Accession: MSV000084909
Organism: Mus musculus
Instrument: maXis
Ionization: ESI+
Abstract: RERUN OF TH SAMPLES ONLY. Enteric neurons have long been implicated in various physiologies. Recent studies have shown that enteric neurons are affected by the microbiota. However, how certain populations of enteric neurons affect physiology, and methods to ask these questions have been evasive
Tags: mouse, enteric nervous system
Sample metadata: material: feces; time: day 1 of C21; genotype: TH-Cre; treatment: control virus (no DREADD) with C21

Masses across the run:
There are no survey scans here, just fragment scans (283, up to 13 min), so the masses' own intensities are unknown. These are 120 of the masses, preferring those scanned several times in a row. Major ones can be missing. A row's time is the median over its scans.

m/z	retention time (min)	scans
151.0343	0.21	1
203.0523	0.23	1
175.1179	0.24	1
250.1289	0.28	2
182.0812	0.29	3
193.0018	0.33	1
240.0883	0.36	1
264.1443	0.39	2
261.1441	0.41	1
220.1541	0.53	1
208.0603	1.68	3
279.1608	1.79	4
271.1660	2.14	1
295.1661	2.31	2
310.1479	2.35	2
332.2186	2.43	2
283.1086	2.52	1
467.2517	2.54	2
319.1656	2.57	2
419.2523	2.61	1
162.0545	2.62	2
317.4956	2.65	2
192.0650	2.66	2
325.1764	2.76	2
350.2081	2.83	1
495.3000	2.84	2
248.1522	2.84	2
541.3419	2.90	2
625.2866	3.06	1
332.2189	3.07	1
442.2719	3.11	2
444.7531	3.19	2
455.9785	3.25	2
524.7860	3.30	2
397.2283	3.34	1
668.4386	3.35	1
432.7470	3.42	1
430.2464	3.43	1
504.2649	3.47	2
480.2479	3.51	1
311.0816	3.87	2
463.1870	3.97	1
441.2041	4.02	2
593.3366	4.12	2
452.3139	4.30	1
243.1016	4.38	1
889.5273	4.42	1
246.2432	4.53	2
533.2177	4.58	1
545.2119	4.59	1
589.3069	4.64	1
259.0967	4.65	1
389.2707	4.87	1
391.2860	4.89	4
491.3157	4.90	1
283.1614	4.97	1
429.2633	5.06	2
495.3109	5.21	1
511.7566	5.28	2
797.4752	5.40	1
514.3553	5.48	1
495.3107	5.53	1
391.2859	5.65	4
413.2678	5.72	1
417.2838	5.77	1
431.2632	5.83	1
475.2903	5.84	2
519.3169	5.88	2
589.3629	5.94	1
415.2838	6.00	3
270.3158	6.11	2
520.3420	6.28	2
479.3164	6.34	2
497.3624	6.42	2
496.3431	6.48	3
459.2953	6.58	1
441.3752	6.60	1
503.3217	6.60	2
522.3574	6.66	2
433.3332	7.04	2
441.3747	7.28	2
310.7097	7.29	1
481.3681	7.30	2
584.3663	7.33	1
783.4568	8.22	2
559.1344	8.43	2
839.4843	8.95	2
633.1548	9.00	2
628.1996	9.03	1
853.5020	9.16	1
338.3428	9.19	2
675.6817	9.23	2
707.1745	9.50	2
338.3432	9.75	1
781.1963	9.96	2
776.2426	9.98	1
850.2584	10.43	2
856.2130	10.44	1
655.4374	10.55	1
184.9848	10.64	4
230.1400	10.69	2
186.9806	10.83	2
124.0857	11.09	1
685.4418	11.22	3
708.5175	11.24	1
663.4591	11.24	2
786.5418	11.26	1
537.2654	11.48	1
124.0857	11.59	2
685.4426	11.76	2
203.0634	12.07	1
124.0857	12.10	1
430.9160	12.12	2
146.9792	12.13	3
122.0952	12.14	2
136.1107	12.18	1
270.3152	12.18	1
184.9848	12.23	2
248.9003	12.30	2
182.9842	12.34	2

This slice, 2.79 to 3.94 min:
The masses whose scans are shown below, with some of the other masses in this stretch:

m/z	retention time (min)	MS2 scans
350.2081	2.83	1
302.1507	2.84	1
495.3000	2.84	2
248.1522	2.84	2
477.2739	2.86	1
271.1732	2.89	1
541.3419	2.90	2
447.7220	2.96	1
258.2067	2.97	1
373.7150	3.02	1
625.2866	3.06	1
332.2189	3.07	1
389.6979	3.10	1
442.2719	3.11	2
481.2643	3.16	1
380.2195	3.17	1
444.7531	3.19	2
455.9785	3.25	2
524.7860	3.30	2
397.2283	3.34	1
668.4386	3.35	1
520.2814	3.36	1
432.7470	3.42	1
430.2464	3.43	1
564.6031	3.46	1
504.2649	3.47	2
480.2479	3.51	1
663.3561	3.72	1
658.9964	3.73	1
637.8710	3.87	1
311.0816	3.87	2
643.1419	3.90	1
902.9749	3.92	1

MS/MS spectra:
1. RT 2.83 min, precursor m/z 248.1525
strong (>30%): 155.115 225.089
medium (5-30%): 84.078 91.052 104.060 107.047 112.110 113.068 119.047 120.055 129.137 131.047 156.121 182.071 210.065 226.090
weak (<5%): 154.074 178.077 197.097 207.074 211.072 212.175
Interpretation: Low-mass fragments fit 129.137 C7H17N2+.

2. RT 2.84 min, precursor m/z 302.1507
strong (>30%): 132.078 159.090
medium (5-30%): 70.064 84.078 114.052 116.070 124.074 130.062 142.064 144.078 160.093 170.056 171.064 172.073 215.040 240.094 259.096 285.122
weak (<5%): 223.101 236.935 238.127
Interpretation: Likely trp-pro, NC(Cc1c[nH]c2ccccc12)C(=O)N1CCCC1C(=O)O or a close isomer (C16H19N3O3, [M+H]+). Likely class: Carboxylic acids and derivatives.
Peaks: 70.064: C4H8N+; 116.070: C5H10NO2+; 124.074: C7H10NO+; 132.078: C9H10N+; 142.064: C10H8N+; 144.078: C10H10N+; 159.090: C10H11N2+; 172.073: C11H10NO+; 285.122: C16H17N2O3+ (NH3 lost)

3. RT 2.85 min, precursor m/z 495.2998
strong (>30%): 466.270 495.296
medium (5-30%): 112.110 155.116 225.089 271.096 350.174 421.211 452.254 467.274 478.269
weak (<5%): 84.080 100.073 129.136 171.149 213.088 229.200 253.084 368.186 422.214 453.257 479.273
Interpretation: Low-mass fragments fit 129.136 C7H17N2+, 112.110 C7H14N+, 84.080 C5H10N+.

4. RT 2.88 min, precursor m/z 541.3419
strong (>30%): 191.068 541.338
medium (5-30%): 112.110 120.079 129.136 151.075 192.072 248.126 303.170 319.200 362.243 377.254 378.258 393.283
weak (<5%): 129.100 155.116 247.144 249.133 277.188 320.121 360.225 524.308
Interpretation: Low-mass fragments fit 129.136 C7H17N2+, 120.079 C8H10N+, 112.110 C7H14N+. Often a marker: 120.079 (phenylalanine immonium); isomers are possible.

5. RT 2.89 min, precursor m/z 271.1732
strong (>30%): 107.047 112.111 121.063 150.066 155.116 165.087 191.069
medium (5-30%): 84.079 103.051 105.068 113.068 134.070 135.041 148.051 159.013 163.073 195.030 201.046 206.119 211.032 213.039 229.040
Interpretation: Low-mass fragments fit 112.111 C7H14N+.

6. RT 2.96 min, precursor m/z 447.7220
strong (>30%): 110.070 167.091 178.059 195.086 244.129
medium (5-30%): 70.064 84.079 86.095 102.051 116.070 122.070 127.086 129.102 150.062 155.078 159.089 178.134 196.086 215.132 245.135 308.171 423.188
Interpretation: Low-mass fragments fit 127.086 C6H11N2O+, 116.070 C5H10NO2+, 110.070 C5H8N3+, 86.095 C5H12N+, 70.064 C4H8N+. Often a marker: 110.070 (histidine immonium), 86.095 (leucine or isoleucine immonium), 70.064 (proline immonium); isomers are possible.

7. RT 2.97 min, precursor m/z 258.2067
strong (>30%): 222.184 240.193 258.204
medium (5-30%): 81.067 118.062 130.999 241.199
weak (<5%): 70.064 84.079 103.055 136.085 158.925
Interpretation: Ion C14H28NO3+, likely [M+H]+ of C14H27NO3; structure open. A better scan would help confirm this.
Possible structures for C14H27NO3 [M+H]+ (probability): CC1NC(CCCCCCCC(=O)O)CCC1O: 11%; none of these: 89%
Peaks: 70.064: C4H8N+; 240.193: C14H26NO2+ (H2O lost); 258.204: C14H28NO3+ (precursor)

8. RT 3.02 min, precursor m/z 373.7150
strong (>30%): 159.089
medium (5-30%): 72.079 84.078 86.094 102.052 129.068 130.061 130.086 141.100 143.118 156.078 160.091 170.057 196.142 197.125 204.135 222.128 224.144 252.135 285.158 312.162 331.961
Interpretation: Low-mass fragments fit 159.089 C10H11N2+, 72.079 C4H10N+. Often a marker: 159.089 (tryptophan immonium); isomers are possible.

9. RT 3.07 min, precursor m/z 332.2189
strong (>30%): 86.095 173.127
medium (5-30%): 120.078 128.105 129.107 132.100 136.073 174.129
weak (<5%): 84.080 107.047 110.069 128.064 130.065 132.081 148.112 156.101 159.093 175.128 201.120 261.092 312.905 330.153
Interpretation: Ion C15H30N3O5+, likely [M+H]+ of C15H29N3O5; structure open. Likely class: Carboxylic acids and derivatives.
Possible structures for C15H29N3O5 [M+H]+ (probability): Ser-Ile-Ile, CCC(C)C(NC(=O)C(NC(=O)C(N)CO)C(C)CC)C(=O)O: 16%; Ser-Ile-Leu, CCC(C)C(NC(=O)C(N)CO)C(=O)NC(CC(C)C)C(=O)O: 10%; Ser-Leu-Leu, CC(C)CC(NC(=O)C(CC(C)C)NC(=O)C(N)CO)C(=O)O: 4%; Ser-Leu-Ile, CCC(C)C(NC(=O)C(CC(C)C)NC(=O)C(N)CO)C(=O)O: 4%; none of these: 66%
Peaks: 84.080: C5H10N+; 86.095: C5H12N+; 110.069: C5H8N3+; 128.105: C7H14NO+; 132.100: C6H14NO2+; 173.127: C8H17N2O2+; 201.120: C9H17N2O3+

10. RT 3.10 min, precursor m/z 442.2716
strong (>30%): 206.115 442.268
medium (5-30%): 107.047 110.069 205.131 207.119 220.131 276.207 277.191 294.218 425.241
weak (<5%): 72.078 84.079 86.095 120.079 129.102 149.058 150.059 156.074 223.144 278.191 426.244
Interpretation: Ion C25H36N3O4+, likely [M+H]+ of C25H35N3O4; structure open. Likely class: Phenols.
Possible structures for C25H35N3O4 [M+H]+ (probability): NCCCCN(CCCNC(=O)CCc1ccc(O)cc1)C(=O)CCc1ccc(O)cc1 (in silico): 11%; O=C(CCc1ccc(O)cc1)NCCCCNCCCNC(=O)CCc1ccc(O)cc1 (in silico): 5%; none of these: 84%
Peaks: 107.047: C7H7O+; 110.069: C5H8N3+; 205.131: C12H17N2O+; 206.115: C12H16NO2+; 220.131: C13H18NO2+; 223.144: C17H19+; 277.191: C21H25+; 294.218: C21H28N+; 425.241: C25H33N2O4+ (NH3 lost); 442.268: C25H36N3O4+ (precursor)

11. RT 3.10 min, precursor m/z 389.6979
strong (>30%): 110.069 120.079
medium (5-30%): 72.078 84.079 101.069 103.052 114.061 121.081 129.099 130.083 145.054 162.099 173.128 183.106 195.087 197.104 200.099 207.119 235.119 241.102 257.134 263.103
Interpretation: Low-mass fragments fit 120.079 C8H10N+, 110.069 C5H8N3+, 101.069 C4H9N2O+, 84.079 C5H10N+. Often a marker: 120.079 (phenylalanine immonium), 110.069 (histidine immonium), 84.079 (lysine or pipecolate immonium); isomers are possible.

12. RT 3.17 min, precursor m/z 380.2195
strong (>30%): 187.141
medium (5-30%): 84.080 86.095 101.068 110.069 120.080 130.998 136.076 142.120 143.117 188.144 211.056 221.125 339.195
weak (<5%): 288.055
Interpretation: [M+H]+ of C19H29N3O5; a weak lead is Thr-Ile-Phe, CCC(C)C(NC(=O)C(N)C(C)O)C(=O)NC(Cc1ccccc1)C(=O)O or something close to it. Likely class: Polypeptides.
Possible structures for C19H29N3O5 [M+H]+ (probability): Thr-Ile-Phe, CCC(C)C(NC(=O)C(N)C(C)O)C(=O)NC(Cc1ccccc1)C(=O)O: 44%; Thr-Leu-Phe, CC(C)CC(NC(=O)C(N)C(C)O)C(=O)NC(Cc1ccccc1)C(=O)O: 7%; none of these: 49%
Peaks: 84.080: C5H10N+; 86.095: C5H12N+; 120.080: C8H10N+; 142.120: C8H16NO+; 143.117: C7H15N2O+; 187.141: C9H19N2O2+; 221.125: C12H17N2O2+

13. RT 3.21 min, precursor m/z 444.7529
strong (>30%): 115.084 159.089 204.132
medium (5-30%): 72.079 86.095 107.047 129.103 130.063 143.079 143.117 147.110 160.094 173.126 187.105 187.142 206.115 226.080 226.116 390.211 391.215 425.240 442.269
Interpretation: Low-mass fragments fit 159.089 C10H11N2+, 143.117 C7H15N2O+, 130.063 C9H8N+, 86.095 C5H12N+, 72.079 C4H10N+. Often a marker: 159.089 (tryptophan immonium); isomers are possible.

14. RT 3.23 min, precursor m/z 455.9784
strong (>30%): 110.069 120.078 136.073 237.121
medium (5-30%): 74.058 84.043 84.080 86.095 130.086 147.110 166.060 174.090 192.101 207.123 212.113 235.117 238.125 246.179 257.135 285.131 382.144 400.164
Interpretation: Low-mass fragments fit 130.086 C6H12NO2+, 86.095 C5H12N+, 84.080 C5H10N+, 84.043 C4H6NO+. Often a marker: 84.043 (glutamate or glutamine fragment); isomers are possible.

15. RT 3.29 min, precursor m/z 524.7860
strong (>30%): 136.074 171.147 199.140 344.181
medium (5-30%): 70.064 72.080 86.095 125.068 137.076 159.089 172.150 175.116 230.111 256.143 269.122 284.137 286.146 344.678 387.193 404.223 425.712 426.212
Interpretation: Low-mass fragments fit 86.095 C5H12N+, 72.080 C4H10N+, 70.064 C4H8N+. Often a marker: 70.064 (proline immonium); isomers are possible.

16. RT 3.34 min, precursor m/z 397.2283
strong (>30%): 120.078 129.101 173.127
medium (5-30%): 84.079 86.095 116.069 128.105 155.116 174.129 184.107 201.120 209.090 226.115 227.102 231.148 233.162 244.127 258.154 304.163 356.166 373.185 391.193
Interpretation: Low-mass fragments fit 116.069 C5H10NO2+, 86.095 C5H12N+, 84.079 C5H10N+. Often a marker: 86.095 (leucine or isoleucine immonium), 84.079 (lysine or pipecolate immonium); isomers are possible.

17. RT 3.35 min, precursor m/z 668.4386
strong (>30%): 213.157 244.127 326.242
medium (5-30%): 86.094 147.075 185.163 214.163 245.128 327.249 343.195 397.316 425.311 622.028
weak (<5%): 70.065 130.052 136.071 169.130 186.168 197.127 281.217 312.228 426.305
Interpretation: Ion C32H58N7O8+, likely [M+H]+ of C32H57N7O8; structure open.
Peaks: 147.075: C5H11N2O3+; 185.163: C10H21N2O+; 213.157: C11H21N2O2+; 397.316: C26H41N2O+; 425.311: C27H41N2O2+

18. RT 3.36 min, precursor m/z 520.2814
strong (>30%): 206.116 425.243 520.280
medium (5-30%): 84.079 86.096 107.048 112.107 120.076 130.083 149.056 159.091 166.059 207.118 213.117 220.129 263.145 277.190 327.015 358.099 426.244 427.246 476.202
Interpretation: Low-mass fragments fit 107.048 C7H7O+, 86.096 C5H12N+, 84.079 C5H10N+.

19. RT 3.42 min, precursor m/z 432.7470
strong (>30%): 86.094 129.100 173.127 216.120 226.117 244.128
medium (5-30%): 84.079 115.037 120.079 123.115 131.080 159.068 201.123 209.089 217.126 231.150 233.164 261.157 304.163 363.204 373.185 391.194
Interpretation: Low-mass fragments fit 131.080 C5H11N2O2+, 123.115 C9H15+, 120.079 C8H10N+, 84.079 C5H10N+. Often a marker: 120.079 (phenylalanine immonium), 84.079 (lysine or pipecolate immonium); isomers are possible.

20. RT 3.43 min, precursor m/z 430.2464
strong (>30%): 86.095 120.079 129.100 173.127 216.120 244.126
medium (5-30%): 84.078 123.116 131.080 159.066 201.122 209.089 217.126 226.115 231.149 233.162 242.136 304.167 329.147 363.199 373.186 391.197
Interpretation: Tentative composition C22H32N5O4+.
Peaks: 86.095: C5H12N+; 120.079: C8H10N+; 123.116: C9H15+; 129.100: C6H13N2O+; 131.080: C5H11N2O2+; 159.066: C10H9NO+•; 173.127: C8H17N2O2+; 209.089: C10H13N2O3+; 226.115: C10H16N3O3+; 233.162: C14H21N2O+; 244.126: C10H18N3O4+; 329.147: C18H21N2O4+; 363.199: C18H27N4O4+ (C4H5N lost)

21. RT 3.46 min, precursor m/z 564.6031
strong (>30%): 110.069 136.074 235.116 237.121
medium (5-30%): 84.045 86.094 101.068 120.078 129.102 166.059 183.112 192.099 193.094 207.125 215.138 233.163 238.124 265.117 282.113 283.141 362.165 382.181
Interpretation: Low-mass fragments fit 86.094 C5H12N+.

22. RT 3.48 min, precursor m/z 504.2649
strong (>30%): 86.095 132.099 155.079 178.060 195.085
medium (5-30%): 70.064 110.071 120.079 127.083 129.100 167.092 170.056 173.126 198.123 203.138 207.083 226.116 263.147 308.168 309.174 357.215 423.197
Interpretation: Low-mass fragments fit 120.079 C8H10N+, 86.095 C5H12N+, 70.064 C4H8N+. Often a marker: 120.079 (phenylalanine immonium), 86.095 (leucine or isoleucine immonium), 70.064 (proline immonium); isomers are possible.

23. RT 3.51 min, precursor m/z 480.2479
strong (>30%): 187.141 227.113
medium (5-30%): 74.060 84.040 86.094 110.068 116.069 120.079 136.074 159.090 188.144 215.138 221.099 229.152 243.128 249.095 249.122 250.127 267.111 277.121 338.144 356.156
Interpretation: Low-mass fragments fit 159.090 C10H11N2+, 120.079 C8H10N+, 116.069 C5H10NO2+, 74.060 C3H8NO+. Often a marker: 120.079 (phenylalanine immonium); isomers are possible.

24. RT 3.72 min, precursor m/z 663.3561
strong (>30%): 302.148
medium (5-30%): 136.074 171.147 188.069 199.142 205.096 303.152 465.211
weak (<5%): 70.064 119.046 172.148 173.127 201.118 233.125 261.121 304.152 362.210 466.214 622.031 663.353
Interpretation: Likely Tynorphin, CC(C)C(N)C(=O)NC(C(=O)NC(Cc1ccc(O)cc1)C(=O)N1CCCC1C(=O)NC(Cc1c[nH]c2ccccc12)C(=O)O)C(C)C or a close isomer (C35H46N6O7, [M+H]+). Likely class: Polypeptides.
Peaks: 70.064: C4H8N+; 136.074: C8H10NO+; 171.147: C9H19N2O+; 188.069: C11H10NO2+; 199.142: C10H19N2O2+; 205.096: C11H13N2O2+; 233.125: C13H17N2O2+; 261.121: C14H17N2O3+; 465.211: C25H29N4O5+

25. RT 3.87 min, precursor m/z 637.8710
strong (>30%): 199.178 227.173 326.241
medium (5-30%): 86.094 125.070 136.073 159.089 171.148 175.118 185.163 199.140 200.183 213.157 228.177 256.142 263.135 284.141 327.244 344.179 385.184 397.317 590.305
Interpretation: Low-mass fragments fit 171.148 C9H19N2O+, 159.089 C10H11N2+, 125.070 C6H9N2O+.

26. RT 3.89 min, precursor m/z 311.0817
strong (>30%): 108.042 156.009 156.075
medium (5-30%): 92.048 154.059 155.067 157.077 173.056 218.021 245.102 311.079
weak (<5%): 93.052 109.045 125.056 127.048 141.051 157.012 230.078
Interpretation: C12H14N4O4S, seen as [M+H]+. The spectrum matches Sulfadimethoxine, COc1nc(NS(=O)(=O)c2ccc(N)cc2)cc(OC)n1 (MSI level 2). The isomer Sulfadoxine (COc1ncnc(NS(=O)(=O)c2ccc(N)cc2)c1OC) fits about as well. Class: Benzene and substituted derivatives.
Peaks: 92.048: C6H6N+; 108.042: C6H6NO+; 127.048: C5H7N2O2+; 154.059: C6H8N3O2+; 156.009: C6H6NO2S+; 156.075: C6H10N3O2+; 218.021: C6H8N3O4S+ (C6H7N lost); 245.102: C12H13N4O2+ (H2O2S lost); 311.079: C12H15N4O4S+ (precursor)

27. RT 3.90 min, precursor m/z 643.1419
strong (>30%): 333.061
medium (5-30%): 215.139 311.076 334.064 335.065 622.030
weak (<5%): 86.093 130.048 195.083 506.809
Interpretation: Elutes with scan 26, and together they fit one molecule, C12H14N4O4S, as [M+H]+ there and [2M+Na]+ here. The ion is then C24H28N8NaO8S2+.
Peaks: 130.048: C5H8NO3+; 215.139: C13H20NaO+

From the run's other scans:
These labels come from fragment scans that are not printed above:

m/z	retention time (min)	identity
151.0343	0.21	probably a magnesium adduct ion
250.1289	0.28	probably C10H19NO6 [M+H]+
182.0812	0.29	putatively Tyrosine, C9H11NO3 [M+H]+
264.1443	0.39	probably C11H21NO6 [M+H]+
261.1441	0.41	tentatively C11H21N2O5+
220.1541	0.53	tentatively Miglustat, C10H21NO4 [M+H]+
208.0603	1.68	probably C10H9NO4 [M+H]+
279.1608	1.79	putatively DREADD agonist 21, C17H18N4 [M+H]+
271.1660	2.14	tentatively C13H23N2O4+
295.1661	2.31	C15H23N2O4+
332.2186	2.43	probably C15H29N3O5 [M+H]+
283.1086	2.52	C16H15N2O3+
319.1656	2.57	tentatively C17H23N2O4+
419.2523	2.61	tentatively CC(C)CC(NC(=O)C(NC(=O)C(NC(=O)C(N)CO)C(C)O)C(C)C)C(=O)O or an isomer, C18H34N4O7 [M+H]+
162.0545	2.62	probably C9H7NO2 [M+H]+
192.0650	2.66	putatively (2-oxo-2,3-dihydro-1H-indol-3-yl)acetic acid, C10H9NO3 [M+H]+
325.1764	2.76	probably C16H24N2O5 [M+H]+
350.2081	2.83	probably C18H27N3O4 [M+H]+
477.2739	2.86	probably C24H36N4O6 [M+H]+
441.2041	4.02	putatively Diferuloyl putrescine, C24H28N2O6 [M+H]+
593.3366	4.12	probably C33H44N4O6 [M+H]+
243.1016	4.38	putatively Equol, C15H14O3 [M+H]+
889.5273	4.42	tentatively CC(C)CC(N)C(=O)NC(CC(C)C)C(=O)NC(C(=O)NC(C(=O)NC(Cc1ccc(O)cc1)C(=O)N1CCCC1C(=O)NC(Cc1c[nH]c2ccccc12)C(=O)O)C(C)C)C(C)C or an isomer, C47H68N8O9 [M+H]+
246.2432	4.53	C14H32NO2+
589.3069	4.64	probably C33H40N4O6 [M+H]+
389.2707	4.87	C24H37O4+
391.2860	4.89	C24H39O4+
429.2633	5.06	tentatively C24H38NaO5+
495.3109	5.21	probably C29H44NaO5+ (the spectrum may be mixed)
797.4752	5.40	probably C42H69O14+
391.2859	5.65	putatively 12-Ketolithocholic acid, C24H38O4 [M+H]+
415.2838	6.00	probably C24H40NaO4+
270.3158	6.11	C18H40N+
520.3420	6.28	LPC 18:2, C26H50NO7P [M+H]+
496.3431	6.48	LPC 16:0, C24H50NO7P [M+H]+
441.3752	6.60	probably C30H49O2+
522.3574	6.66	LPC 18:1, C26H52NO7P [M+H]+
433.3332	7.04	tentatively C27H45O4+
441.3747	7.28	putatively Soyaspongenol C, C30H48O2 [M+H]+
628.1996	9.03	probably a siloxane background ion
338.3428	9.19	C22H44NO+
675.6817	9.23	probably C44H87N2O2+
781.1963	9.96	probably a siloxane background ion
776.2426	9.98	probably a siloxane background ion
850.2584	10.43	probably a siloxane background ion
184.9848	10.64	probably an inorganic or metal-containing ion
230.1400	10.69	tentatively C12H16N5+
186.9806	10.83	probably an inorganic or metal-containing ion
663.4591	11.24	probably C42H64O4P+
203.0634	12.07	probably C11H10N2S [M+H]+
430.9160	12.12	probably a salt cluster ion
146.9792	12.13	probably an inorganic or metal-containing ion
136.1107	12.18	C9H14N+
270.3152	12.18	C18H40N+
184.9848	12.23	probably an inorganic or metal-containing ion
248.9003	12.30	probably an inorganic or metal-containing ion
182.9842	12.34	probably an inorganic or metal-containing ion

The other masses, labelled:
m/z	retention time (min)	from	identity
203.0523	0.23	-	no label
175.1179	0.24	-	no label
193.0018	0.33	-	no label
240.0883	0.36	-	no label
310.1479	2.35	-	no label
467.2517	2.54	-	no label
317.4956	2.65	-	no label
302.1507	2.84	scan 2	likely trp-pro or an isomer, C16H19N3O3 [M+H]+
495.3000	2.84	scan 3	no label
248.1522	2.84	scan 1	no label
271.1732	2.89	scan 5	no label
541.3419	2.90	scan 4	no label
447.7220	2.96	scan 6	no label
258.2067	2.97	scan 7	probably C14H27NO3 [M+H]+
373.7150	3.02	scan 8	no label
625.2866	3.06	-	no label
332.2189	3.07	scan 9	probably C15H29N3O5 [M+H]+
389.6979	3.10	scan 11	no label
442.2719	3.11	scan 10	probably C25H35N3O4 [M+H]+
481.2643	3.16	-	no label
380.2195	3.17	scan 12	tentatively Thr-Ile-Phe or an isomer, C19H29N3O5 [M+H]+
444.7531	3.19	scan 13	no label
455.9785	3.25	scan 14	no label
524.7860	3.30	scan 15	no label
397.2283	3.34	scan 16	no label
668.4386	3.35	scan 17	probably C32H57N7O8 [M+H]+
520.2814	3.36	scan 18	no label
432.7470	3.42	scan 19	no label
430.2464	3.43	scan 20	tentatively C22H32N5O4+
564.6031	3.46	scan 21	no label
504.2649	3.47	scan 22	no label
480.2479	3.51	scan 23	no label
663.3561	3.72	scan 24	likely Tynorphin or an isomer, C35H46N6O7 [M+H]+
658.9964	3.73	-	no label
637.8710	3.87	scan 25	no label
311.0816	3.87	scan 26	putatively Sulfadimethoxine or an isomer, C12H14N4O4S [M+H]+, often an added standard
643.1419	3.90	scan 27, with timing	probably [2M+Na]+ of the molecule that gives 311.0816 (putatively Sulfadimethoxine or an isomer), often an added standard
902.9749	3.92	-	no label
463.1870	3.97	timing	probably [M+Na]+ of the molecule that gives 441.2041 (putatively Diferuloyl putrescine)
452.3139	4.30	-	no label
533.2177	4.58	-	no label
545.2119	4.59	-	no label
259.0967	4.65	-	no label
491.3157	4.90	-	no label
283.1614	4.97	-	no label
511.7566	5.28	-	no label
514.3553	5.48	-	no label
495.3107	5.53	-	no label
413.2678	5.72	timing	probably [M+Na]+ of the molecule that gives 391.2859 (putatively 12-Ketolithocholic acid)
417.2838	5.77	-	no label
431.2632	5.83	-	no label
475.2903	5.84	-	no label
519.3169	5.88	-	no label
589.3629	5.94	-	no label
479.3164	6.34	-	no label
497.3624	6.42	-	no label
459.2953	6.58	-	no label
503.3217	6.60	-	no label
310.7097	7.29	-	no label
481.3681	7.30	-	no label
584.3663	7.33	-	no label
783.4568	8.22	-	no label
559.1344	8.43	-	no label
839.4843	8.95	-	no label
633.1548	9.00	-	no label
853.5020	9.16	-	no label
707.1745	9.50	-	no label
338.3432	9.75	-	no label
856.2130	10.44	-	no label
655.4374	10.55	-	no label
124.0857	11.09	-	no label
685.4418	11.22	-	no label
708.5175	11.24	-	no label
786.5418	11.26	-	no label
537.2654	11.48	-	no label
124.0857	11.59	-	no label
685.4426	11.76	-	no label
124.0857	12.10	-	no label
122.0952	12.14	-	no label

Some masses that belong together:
- At 3.87 min, 2 masses probably come from one molecule, putatively Sulfadimethoxine or an isomer (C12H14N4O4S), often an added standard: 311.0816 [M+H]+ and 643.1419 [2M+Na]+.
- At 4.02 min, 2 masses probably come from one molecule, putatively Diferuloyl putrescine (C24H28N2O6): 441.2041 [M+H]+ and 463.1870 [M+Na]+.
- At 5.65 min, 2 masses probably come from one molecule, putatively 12-Ketolithocholic acid (C24H38O4): 391.2859 [M+H]+ and 413.2678 [M+Na]+.